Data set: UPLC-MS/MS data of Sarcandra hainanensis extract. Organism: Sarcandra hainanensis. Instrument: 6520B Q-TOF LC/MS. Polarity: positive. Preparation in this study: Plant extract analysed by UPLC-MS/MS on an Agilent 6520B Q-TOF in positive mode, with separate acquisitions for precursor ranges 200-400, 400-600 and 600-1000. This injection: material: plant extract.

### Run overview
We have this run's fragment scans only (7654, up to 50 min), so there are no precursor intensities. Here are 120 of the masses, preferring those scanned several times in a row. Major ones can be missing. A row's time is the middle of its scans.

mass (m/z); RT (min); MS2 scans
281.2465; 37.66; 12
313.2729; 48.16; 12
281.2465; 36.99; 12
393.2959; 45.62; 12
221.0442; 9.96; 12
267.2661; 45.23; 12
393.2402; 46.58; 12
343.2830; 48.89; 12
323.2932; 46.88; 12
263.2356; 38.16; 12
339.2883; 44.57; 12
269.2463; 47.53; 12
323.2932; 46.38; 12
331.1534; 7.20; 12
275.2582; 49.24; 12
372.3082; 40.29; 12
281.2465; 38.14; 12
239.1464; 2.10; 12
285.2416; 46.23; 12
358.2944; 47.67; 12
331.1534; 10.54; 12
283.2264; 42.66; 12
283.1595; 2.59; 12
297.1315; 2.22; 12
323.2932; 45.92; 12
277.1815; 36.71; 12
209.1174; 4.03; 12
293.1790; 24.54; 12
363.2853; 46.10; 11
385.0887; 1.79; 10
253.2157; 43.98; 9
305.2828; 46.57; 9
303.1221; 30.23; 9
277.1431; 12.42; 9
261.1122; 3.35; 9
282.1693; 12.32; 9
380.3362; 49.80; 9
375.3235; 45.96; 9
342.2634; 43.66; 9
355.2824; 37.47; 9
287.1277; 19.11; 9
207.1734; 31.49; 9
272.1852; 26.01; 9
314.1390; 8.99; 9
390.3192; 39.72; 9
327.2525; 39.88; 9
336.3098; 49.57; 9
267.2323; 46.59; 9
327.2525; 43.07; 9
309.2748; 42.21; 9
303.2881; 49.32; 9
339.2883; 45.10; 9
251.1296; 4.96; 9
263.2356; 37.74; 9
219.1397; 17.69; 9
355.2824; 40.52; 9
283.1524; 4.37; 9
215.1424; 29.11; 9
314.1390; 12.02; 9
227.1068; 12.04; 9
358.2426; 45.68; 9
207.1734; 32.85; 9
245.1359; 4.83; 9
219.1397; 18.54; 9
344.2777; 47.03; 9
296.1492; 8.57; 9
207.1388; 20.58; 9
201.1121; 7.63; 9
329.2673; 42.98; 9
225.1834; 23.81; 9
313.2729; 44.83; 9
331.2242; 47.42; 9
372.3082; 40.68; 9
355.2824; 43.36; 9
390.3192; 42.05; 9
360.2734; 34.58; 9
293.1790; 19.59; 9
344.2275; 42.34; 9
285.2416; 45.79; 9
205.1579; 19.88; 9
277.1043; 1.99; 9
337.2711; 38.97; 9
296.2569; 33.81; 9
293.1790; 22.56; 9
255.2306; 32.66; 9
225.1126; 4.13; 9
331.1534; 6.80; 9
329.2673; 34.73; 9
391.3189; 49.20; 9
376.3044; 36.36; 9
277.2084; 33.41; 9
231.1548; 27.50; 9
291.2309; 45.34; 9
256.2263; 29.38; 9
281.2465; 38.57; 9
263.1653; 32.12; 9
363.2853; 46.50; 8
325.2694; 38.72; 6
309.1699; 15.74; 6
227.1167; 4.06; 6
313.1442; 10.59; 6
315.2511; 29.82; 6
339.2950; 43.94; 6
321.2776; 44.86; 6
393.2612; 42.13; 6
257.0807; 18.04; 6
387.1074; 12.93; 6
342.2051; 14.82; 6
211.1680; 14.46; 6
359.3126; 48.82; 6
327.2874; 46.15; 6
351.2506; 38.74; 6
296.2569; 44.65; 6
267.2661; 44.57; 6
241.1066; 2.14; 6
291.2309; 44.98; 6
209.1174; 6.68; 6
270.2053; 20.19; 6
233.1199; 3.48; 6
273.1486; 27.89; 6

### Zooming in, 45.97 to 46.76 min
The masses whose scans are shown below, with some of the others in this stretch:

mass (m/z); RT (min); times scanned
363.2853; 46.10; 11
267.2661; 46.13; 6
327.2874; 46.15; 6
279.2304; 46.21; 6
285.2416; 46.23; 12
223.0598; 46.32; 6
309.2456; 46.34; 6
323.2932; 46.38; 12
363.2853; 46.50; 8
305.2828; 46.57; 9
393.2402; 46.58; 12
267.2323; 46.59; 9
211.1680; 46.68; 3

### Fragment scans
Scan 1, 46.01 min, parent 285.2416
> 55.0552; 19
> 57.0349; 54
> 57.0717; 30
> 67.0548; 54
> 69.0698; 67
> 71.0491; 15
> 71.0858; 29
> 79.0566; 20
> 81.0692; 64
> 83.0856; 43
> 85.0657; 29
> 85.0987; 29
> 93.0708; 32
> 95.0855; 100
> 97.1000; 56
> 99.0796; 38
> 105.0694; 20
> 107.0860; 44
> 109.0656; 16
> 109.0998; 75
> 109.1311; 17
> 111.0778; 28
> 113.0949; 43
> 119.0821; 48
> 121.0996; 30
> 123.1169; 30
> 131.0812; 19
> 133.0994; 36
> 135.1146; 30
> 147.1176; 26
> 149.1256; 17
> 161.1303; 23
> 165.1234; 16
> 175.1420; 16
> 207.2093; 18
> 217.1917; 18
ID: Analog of FA 18:1; mass difference +1.9793, +O -CH2. So [M+H]+ of C17H32O3. The link is tentative.
Assigned peaks: 55.0552 = C4H7+ | 67.0548 = C5H7+ | 69.0698 = C5H9+ | 71.0491 = C4H7O+ | 71.0858 = C5H11+ | 81.0692 = C6H9+ | 83.0856 = C6H11+ | 85.0657 = C5H9O+ | 93.0708 = C7H9+ | 95.0855 = C7H11+ | 97.1000 = C7H13+ | 99.0796 = C6H11O+ | 107.0860 = C8H11+ | 109.0656 = C7H9O+ | 109.0998 = C8H13+ | 113.0949 = C7H13O+ | 123.1169 = C9H15+ | 135.1146 = C10H15+ | 147.1176 = C11H15+

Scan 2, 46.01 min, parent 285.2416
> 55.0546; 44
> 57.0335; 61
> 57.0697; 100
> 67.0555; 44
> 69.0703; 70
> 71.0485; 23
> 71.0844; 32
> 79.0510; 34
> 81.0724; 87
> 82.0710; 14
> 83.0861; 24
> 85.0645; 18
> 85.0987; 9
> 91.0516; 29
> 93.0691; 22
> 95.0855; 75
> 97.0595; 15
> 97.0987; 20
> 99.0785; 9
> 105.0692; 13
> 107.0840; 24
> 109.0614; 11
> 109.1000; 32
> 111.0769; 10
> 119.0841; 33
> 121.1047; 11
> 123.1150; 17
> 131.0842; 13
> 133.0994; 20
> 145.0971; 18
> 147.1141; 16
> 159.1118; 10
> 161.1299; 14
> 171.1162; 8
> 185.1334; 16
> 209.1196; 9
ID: Ion formula C17H33O3+; adduct and structure open. (p = 1.00).
Assigned peaks: 55.0546 = C4H7+ | 57.0335 = C3H5O+ | 57.0697 = C4H9+ | 69.0703 = C5H9+ | 71.0485 = C4H7O+ | 71.0844 = C5H11+ | 83.0861 = C6H11+ | 85.0645 = C5H9O+ | 93.0691 = C7H9+ | 95.0855 = C7H11+ | 99.0785 = C6H11O+ | 105.0692 = C8H9+ | 107.0840 = C8H11+ | 109.1000 = C8H13+ | 119.0841 = C9H11+ | 123.1150 = C9H15+

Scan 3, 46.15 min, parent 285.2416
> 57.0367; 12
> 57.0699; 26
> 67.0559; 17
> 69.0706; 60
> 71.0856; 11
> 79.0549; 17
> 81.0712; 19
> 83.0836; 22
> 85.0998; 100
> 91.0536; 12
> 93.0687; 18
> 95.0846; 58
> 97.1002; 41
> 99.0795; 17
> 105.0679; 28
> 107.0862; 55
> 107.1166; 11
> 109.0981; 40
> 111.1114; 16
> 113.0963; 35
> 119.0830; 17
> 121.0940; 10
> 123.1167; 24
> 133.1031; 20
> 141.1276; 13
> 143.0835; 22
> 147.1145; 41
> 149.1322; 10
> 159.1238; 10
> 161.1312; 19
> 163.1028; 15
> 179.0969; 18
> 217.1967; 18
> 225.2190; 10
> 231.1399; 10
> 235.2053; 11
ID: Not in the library, but it fragments like FA 18:2;O offset by -12.0000 = -C. So [M+H]+ of C17H32O3. Treat the relationship as a lead only.
Assigned peaks: 57.0699 = C4H9+ | 69.0706 = C5H9+ | 71.0856 = C5H11+ | 79.0549 = C6H7+ | 83.0836 = C6H11+ | 85.0998 = C6H13+ | 91.0536 = C7H7+ | 93.0687 = C7H9+ | 95.0846 = C7H11+ | 97.1002 = C7H13+ | 99.0795 = C6H11O+ | 105.0679 = C8H9+ | 107.0862 = C8H11+ | 113.0963 = C7H13O+ | 123.1167 = C9H15+ | 141.1276 = C9H17O+ | 149.1322 = C11H17+

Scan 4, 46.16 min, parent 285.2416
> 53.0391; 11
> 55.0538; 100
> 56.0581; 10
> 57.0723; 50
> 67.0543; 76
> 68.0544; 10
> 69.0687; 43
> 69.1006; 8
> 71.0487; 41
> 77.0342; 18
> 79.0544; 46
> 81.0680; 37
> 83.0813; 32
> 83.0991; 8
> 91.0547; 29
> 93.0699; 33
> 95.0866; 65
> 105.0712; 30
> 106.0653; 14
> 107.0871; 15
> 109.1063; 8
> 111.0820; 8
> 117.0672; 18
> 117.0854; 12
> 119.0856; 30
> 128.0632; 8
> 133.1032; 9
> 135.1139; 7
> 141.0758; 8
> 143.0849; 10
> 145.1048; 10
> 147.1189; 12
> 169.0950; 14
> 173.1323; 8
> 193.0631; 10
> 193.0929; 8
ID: Tentative composition C17H33O3+. (p = 0.86).
Assigned peaks: 53.0391 = C4H5+ | 55.0538 = C4H7+ | 67.0543 = C5H7+ | 69.0687 = C5H9+ | 71.0487 = C4H7O+ | 79.0544 = C6H7+ | 81.0680 = C6H9+ | 91.0547 = C7H7+ | 93.0699 = C7H9+ | 95.0866 = C7H11+ | 119.0856 = C9H11+

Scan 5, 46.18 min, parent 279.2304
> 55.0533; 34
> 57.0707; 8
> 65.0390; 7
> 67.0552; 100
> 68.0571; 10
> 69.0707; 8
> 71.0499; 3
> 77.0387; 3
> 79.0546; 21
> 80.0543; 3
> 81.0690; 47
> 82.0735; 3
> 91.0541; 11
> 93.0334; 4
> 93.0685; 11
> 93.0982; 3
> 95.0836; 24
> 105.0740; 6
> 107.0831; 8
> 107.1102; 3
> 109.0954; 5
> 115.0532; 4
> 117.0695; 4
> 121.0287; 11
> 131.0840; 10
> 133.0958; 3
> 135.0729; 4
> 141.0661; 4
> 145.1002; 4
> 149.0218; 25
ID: Likely formula C18H30O2 ([M+H]+, ion C18H31O2+). (p = 0.71). Likely class: Fatty Acyls.
Assigned peaks: 55.0533 = C4H7+ | 57.0707 = C4H9+ | 65.0390 = C5H5+ | 67.0552 = C5H7+ | 69.0707 = C5H9+ | 79.0546 = C6H7+ | 81.0690 = C6H9+ | 91.0541 = C7H7+ | 93.0334 = C6H5O+ | 93.0685 = C7H9+ | 95.0836 = C7H11+ | 117.0695 = C9H9+

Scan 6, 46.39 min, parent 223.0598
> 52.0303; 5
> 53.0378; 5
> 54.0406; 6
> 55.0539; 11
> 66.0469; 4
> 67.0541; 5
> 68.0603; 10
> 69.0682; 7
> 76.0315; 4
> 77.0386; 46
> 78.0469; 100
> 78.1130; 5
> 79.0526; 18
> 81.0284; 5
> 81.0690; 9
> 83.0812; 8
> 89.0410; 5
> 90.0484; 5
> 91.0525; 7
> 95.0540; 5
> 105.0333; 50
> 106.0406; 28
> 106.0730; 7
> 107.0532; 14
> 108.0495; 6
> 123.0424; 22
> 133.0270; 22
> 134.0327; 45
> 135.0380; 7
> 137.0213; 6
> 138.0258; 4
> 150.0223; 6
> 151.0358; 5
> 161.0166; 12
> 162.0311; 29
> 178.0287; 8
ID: [M+H]+ of C11H10O5; probably Isofraxidin, COc1cc2ccc(=O)oc2c(OC)c1O or a near isomer. (p = 0.82). Likely class: Coumarins and derivatives.
Candidates for C11H10O5 [M+H]+, with the chance of each: Isofraxidin, COc1cc2ccc(=O)oc2c(OC)c1O (8%) | Fraxidin, COc1cc2ccc(=O)oc2c(O)c1OC (8%) | other (84%)
Assigned peaks: 53.0378 = C4H5+ | 55.0539 = C4H7+ | 67.0541 = C5H7+ | 77.0386 = C6H5+ | 91.0525 = C7H7+ | 105.0333 = C7H5O+ | 123.0424 = C7H7O2+ | 133.0270 = C8H5O2+ loss of C3H6O3 | 137.0213 = C7H5O3+ loss of C4H6O2

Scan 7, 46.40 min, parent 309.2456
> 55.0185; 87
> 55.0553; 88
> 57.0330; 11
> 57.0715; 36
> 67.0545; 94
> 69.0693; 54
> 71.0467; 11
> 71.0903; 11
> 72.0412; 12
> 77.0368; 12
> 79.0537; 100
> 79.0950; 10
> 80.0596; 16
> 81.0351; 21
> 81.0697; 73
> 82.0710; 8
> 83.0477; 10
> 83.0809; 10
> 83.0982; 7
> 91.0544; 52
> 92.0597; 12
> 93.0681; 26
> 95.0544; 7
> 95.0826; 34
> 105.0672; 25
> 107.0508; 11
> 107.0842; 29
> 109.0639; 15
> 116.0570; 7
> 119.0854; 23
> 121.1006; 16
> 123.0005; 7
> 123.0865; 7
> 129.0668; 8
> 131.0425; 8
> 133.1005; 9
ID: Fragments with one fitting formula: 91.0544 C7H7+, 81.0697 C6H9+, 69.0693 C5H9+, 67.0545 C5H7+, 57.0330 C3H5O+, 55.0553 C4H7+, 55.0185 C3H3O+. Commonly read as 91.0544 (benzyl or tropylium), though other structures fit.

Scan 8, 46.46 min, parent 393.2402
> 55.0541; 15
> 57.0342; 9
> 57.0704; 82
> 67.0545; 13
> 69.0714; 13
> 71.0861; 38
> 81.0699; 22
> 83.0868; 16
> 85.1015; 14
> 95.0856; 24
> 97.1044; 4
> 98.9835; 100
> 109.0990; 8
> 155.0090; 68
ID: Ion formula C19H38O6P+; adduct and structure open. (p = 1.00). Likely class: Glycerophospholipids.
Assigned peaks: 55.0541 = C4H7+ | 57.0342 = C3H5O+ | 57.0704 = C4H9+ | 67.0545 = C5H7+ | 71.0861 = C5H11+ | 81.0699 = C6H9+ | 85.1015 = C6H13+ | 95.0856 = C7H11+ | 98.9835 = H4O4P+ | 155.0090 = C3H8O5P+

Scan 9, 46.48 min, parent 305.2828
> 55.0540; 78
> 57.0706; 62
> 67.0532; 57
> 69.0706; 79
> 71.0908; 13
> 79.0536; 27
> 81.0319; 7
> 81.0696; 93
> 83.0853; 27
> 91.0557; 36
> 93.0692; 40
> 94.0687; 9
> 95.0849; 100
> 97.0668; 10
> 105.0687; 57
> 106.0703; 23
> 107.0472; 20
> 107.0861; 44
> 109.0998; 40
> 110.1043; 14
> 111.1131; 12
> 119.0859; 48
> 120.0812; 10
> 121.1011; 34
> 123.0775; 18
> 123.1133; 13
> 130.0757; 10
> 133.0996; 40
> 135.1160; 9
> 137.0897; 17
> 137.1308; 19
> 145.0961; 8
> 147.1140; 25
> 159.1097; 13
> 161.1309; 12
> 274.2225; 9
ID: Ion formula C21H37O+; adduct and structure open. (p = 1.00).
Assigned peaks: 55.0540 = C4H7+ | 57.0706 = C4H9+ | 67.0532 = C5H7+ | 69.0706 = C5H9+ | 79.0536 = C6H7+ | 81.0319 = C5H5O+ | 81.0696 = C6H9+ | 83.0853 = C6H11+ | 93.0692 = C7H9+ | 95.0849 = C7H11+ | 105.0687 = C8H9+ | 107.0472 = C7H7O+ | 107.0861 = C8H11+ | 109.0998 = C8H13+ | 119.0859 = C9H11+ | 135.1160 = C10H15+ | 137.1308 = C10H17+ | 161.1309 = C12H17+

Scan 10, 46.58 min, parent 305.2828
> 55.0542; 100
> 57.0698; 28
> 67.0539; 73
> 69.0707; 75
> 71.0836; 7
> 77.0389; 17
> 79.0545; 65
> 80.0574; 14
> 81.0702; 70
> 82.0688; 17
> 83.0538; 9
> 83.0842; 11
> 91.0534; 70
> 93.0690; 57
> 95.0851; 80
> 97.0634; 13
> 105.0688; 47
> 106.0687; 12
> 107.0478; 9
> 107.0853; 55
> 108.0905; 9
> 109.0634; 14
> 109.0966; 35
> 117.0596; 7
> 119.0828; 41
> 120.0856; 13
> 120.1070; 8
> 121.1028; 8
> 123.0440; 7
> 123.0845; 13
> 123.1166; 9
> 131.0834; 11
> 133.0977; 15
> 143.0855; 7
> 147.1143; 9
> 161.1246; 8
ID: Likely formula C21H36O ([M+H]+, ion C21H37O+). (p = 0.72).
Assigned peaks: 55.0542 = C4H7+ | 57.0698 = C4H9+ | 67.0539 = C5H7+ | 69.0707 = C5H9+ | 77.0389 = C6H5+ | 79.0545 = C6H7+ | 81.0702 = C6H9+ | 83.0842 = C6H11+ | 91.0534 = C7H7+ | 93.0690 = C7H9+ | 95.0851 = C7H11+ | 97.0634 = C6H9O+ | 105.0688 = C8H9+ | 107.0478 = C7H7O+ | 107.0853 = C8H11+ | 109.0634 = C7H9O+ | 123.1166 = C9H15+

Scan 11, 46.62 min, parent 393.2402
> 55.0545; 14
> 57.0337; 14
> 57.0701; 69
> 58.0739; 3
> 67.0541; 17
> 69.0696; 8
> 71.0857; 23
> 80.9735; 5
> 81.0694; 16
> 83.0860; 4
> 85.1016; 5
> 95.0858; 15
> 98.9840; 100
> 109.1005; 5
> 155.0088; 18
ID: Tentative composition C19H38O6P+. (p = 0.53).
Candidates for C19H37O6P [M+H]+, with the chance of each: CPA(16:0/0:0), CCCCCCCCCCCCCCCC(=O)OCC1COP(=O)(O)O1 (31%) | other (69%)
Assigned peaks: 55.0545 = C4H7+ | 57.0337 = C3H5O+ | 57.0701 = C4H9+ | 67.0541 = C5H7+ | 69.0696 = C5H9+ | 71.0857 = C5H11+ | 80.9735 = H2O3P+ | 81.0694 = C6H9+ | 85.1016 = C6H13+ | 95.0858 = C7H11+ | 98.9840 = H4O4P+ | 109.1005 = C8H13+ | 155.0088 = C3H8O5P+

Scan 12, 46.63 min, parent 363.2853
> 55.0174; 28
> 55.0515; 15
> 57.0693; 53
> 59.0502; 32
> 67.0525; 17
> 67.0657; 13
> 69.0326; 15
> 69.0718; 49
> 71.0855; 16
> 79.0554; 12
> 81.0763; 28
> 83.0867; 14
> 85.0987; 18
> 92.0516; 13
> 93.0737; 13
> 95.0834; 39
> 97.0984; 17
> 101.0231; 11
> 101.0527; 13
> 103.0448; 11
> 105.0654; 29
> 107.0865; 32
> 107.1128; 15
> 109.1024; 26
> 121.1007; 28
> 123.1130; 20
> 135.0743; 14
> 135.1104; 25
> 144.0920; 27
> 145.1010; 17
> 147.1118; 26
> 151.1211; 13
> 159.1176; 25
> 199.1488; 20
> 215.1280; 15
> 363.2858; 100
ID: Fragments with one fitting formula: 107.0865 C8H11+, 101.0231 C4H5O3+, 71.0855 C5H11+, 59.0502 C3H7O+, 57.0693 C4H9+, 55.0174 C3H3O+.

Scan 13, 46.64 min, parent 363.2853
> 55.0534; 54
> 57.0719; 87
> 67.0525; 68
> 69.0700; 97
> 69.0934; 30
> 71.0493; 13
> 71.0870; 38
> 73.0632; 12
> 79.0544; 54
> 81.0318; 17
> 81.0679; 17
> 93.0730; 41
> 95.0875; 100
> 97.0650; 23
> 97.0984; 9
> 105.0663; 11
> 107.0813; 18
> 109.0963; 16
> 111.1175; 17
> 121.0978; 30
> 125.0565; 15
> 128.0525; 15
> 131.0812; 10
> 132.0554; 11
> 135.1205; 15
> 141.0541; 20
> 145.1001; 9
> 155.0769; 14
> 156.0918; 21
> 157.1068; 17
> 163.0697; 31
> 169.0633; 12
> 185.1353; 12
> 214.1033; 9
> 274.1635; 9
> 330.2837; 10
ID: Fragments with one fitting formula: 111.1175 C8H15+, 79.0544 C6H7+, 69.0700 C5H9+, 55.0534 C4H7+.

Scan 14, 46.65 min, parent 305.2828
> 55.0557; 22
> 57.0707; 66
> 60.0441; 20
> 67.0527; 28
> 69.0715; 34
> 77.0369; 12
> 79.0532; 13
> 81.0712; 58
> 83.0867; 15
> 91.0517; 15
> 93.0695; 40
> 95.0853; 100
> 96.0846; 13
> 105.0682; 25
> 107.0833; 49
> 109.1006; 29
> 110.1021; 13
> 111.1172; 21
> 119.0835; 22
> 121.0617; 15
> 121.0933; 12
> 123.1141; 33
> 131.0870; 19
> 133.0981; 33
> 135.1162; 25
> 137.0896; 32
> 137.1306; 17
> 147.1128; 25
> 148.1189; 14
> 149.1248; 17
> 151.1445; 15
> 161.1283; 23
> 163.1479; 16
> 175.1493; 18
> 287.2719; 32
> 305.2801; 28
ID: Ion formula C21H37O+; adduct and structure open.

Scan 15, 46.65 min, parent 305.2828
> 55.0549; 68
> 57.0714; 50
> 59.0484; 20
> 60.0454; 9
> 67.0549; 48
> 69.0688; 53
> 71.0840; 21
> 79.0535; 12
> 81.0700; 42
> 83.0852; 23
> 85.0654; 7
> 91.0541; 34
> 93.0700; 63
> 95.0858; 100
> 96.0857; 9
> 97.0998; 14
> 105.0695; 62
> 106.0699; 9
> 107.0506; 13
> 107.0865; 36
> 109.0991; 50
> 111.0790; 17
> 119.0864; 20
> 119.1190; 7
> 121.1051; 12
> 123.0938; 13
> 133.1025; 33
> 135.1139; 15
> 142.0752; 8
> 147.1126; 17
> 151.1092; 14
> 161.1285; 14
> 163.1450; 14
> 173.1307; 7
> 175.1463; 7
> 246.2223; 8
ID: Likely formula C21H36O ([M+H]+, ion C21H37O+). (p = 0.71).
Assigned peaks: 55.0549 = C4H7+ | 59.0484 = C3H7O+ | 67.0549 = C5H7+ | 69.0688 = C5H9+ | 71.0840 = C5H11+ | 79.0535 = C6H7+ | 81.0700 = C6H9+ | 83.0852 = C6H11+ | 85.0654 = C5H9O+ | 91.0541 = C7H7+ | 93.0700 = C7H9+ | 95.0858 = C7H11+ | 97.0998 = C7H13+ | 105.0695 = C8H9+ | 107.0865 = C8H11+ | 111.0790 = C7H11O+ | 119.0864 = C9H11+ | 175.1463 = C13H19+

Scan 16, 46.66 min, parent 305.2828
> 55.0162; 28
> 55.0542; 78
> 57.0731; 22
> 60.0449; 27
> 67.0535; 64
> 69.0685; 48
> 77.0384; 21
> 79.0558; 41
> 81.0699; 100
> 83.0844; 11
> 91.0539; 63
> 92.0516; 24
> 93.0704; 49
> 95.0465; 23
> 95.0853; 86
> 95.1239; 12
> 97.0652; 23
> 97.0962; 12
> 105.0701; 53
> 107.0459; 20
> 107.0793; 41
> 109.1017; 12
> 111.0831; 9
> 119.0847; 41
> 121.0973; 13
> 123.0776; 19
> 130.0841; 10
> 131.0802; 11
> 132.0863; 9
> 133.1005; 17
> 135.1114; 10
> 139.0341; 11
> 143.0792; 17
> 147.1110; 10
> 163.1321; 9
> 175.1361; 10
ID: Likely formula C21H36O ([M+H]+, ion C21H37O+). (p = 0.71).
Assigned peaks: 55.0162 = C3H3O+ | 55.0542 = C4H7+ | 67.0535 = C5H7+ | 69.0685 = C5H9+ | 77.0384 = C6H5+ | 81.0699 = C6H9+ | 83.0844 = C6H11+ | 91.0539 = C7H7+ | 93.0704 = C7H9+ | 95.0853 = C7H11+ | 97.0652 = C6H9O+ | 105.0701 = C8H9+ | 109.1017 = C8H13+ | 119.0847 = C9H11+

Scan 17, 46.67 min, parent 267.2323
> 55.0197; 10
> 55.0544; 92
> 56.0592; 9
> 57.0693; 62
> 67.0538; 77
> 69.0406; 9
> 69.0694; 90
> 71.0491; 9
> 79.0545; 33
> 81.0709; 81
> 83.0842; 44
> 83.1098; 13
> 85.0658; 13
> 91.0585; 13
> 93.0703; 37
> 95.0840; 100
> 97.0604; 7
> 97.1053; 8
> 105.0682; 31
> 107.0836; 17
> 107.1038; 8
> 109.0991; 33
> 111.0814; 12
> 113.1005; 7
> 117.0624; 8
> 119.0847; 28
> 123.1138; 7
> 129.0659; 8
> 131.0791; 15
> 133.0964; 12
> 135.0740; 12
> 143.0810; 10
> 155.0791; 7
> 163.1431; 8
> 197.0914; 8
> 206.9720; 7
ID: Ion formula C17H31O2+; adduct and structure open. (p = 1.00).
Assigned peaks: 55.0544 = C4H7+ | 57.0693 = C4H9+ | 67.0538 = C5H7+ | 69.0694 = C5H9+ | 71.0491 = C4H7O+ | 79.0545 = C6H7+ | 81.0709 = C6H9+ | 83.0842 = C6H11+ | 85.0658 = C5H9O+ | 93.0703 = C7H9+ | 95.0840 = C7H11+ | 105.0682 = C8H9+ | 107.0836 = C8H11+ | 109.0991 = C8H13+ | 111.0814 = C7H11O+ | 119.0847 = C9H11+

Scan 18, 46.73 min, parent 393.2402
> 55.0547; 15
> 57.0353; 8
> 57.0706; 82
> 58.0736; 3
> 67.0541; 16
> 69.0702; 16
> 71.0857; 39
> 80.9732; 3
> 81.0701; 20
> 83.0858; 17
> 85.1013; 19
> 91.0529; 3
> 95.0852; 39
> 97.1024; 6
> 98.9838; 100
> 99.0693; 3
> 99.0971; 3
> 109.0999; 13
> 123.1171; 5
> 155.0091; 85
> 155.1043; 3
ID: Ion formula C19H38O6P+; adduct and structure open. (p = 1.00). Likely class: Glycerophospholipids.
Assigned peaks: 55.0547 = C4H7+ | 57.0706 = C4H9+ | 67.0541 = C5H7+ | 69.0702 = C5H9+ | 71.0857 = C5H11+ | 81.0701 = C6H9+ | 83.0858 = C6H11+ | 85.1013 = C6H13+ | 95.0852 = C7H11+ | 98.9838 = H4O4P+ | 109.0999 = C8H13+ | 123.1171 = C9H15+ | 155.0091 = C3H8O5P+

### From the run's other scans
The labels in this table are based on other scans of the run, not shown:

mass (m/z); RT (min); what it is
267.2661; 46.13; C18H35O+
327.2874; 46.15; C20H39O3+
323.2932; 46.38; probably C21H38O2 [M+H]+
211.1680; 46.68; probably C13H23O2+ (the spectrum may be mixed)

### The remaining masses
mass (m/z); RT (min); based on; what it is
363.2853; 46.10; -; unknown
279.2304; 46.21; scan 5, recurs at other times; probably C18H30O2 [M+H]+ (perhaps background, or a peak's tail)
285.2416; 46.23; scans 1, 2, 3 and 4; probably C17H32O3 [M+H]+
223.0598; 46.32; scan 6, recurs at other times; likely Isofraxidin or an isomer, C11H10O5 [M+H]+ (perhaps background, or a peak's tail)
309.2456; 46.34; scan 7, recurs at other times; unknown (perhaps background, or a peak's tail)
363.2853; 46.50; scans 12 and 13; unknown
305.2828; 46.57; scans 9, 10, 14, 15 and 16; probably C21H36O [M+H]+
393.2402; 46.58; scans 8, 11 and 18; C19H38O6P+
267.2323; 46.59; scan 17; C17H31O2+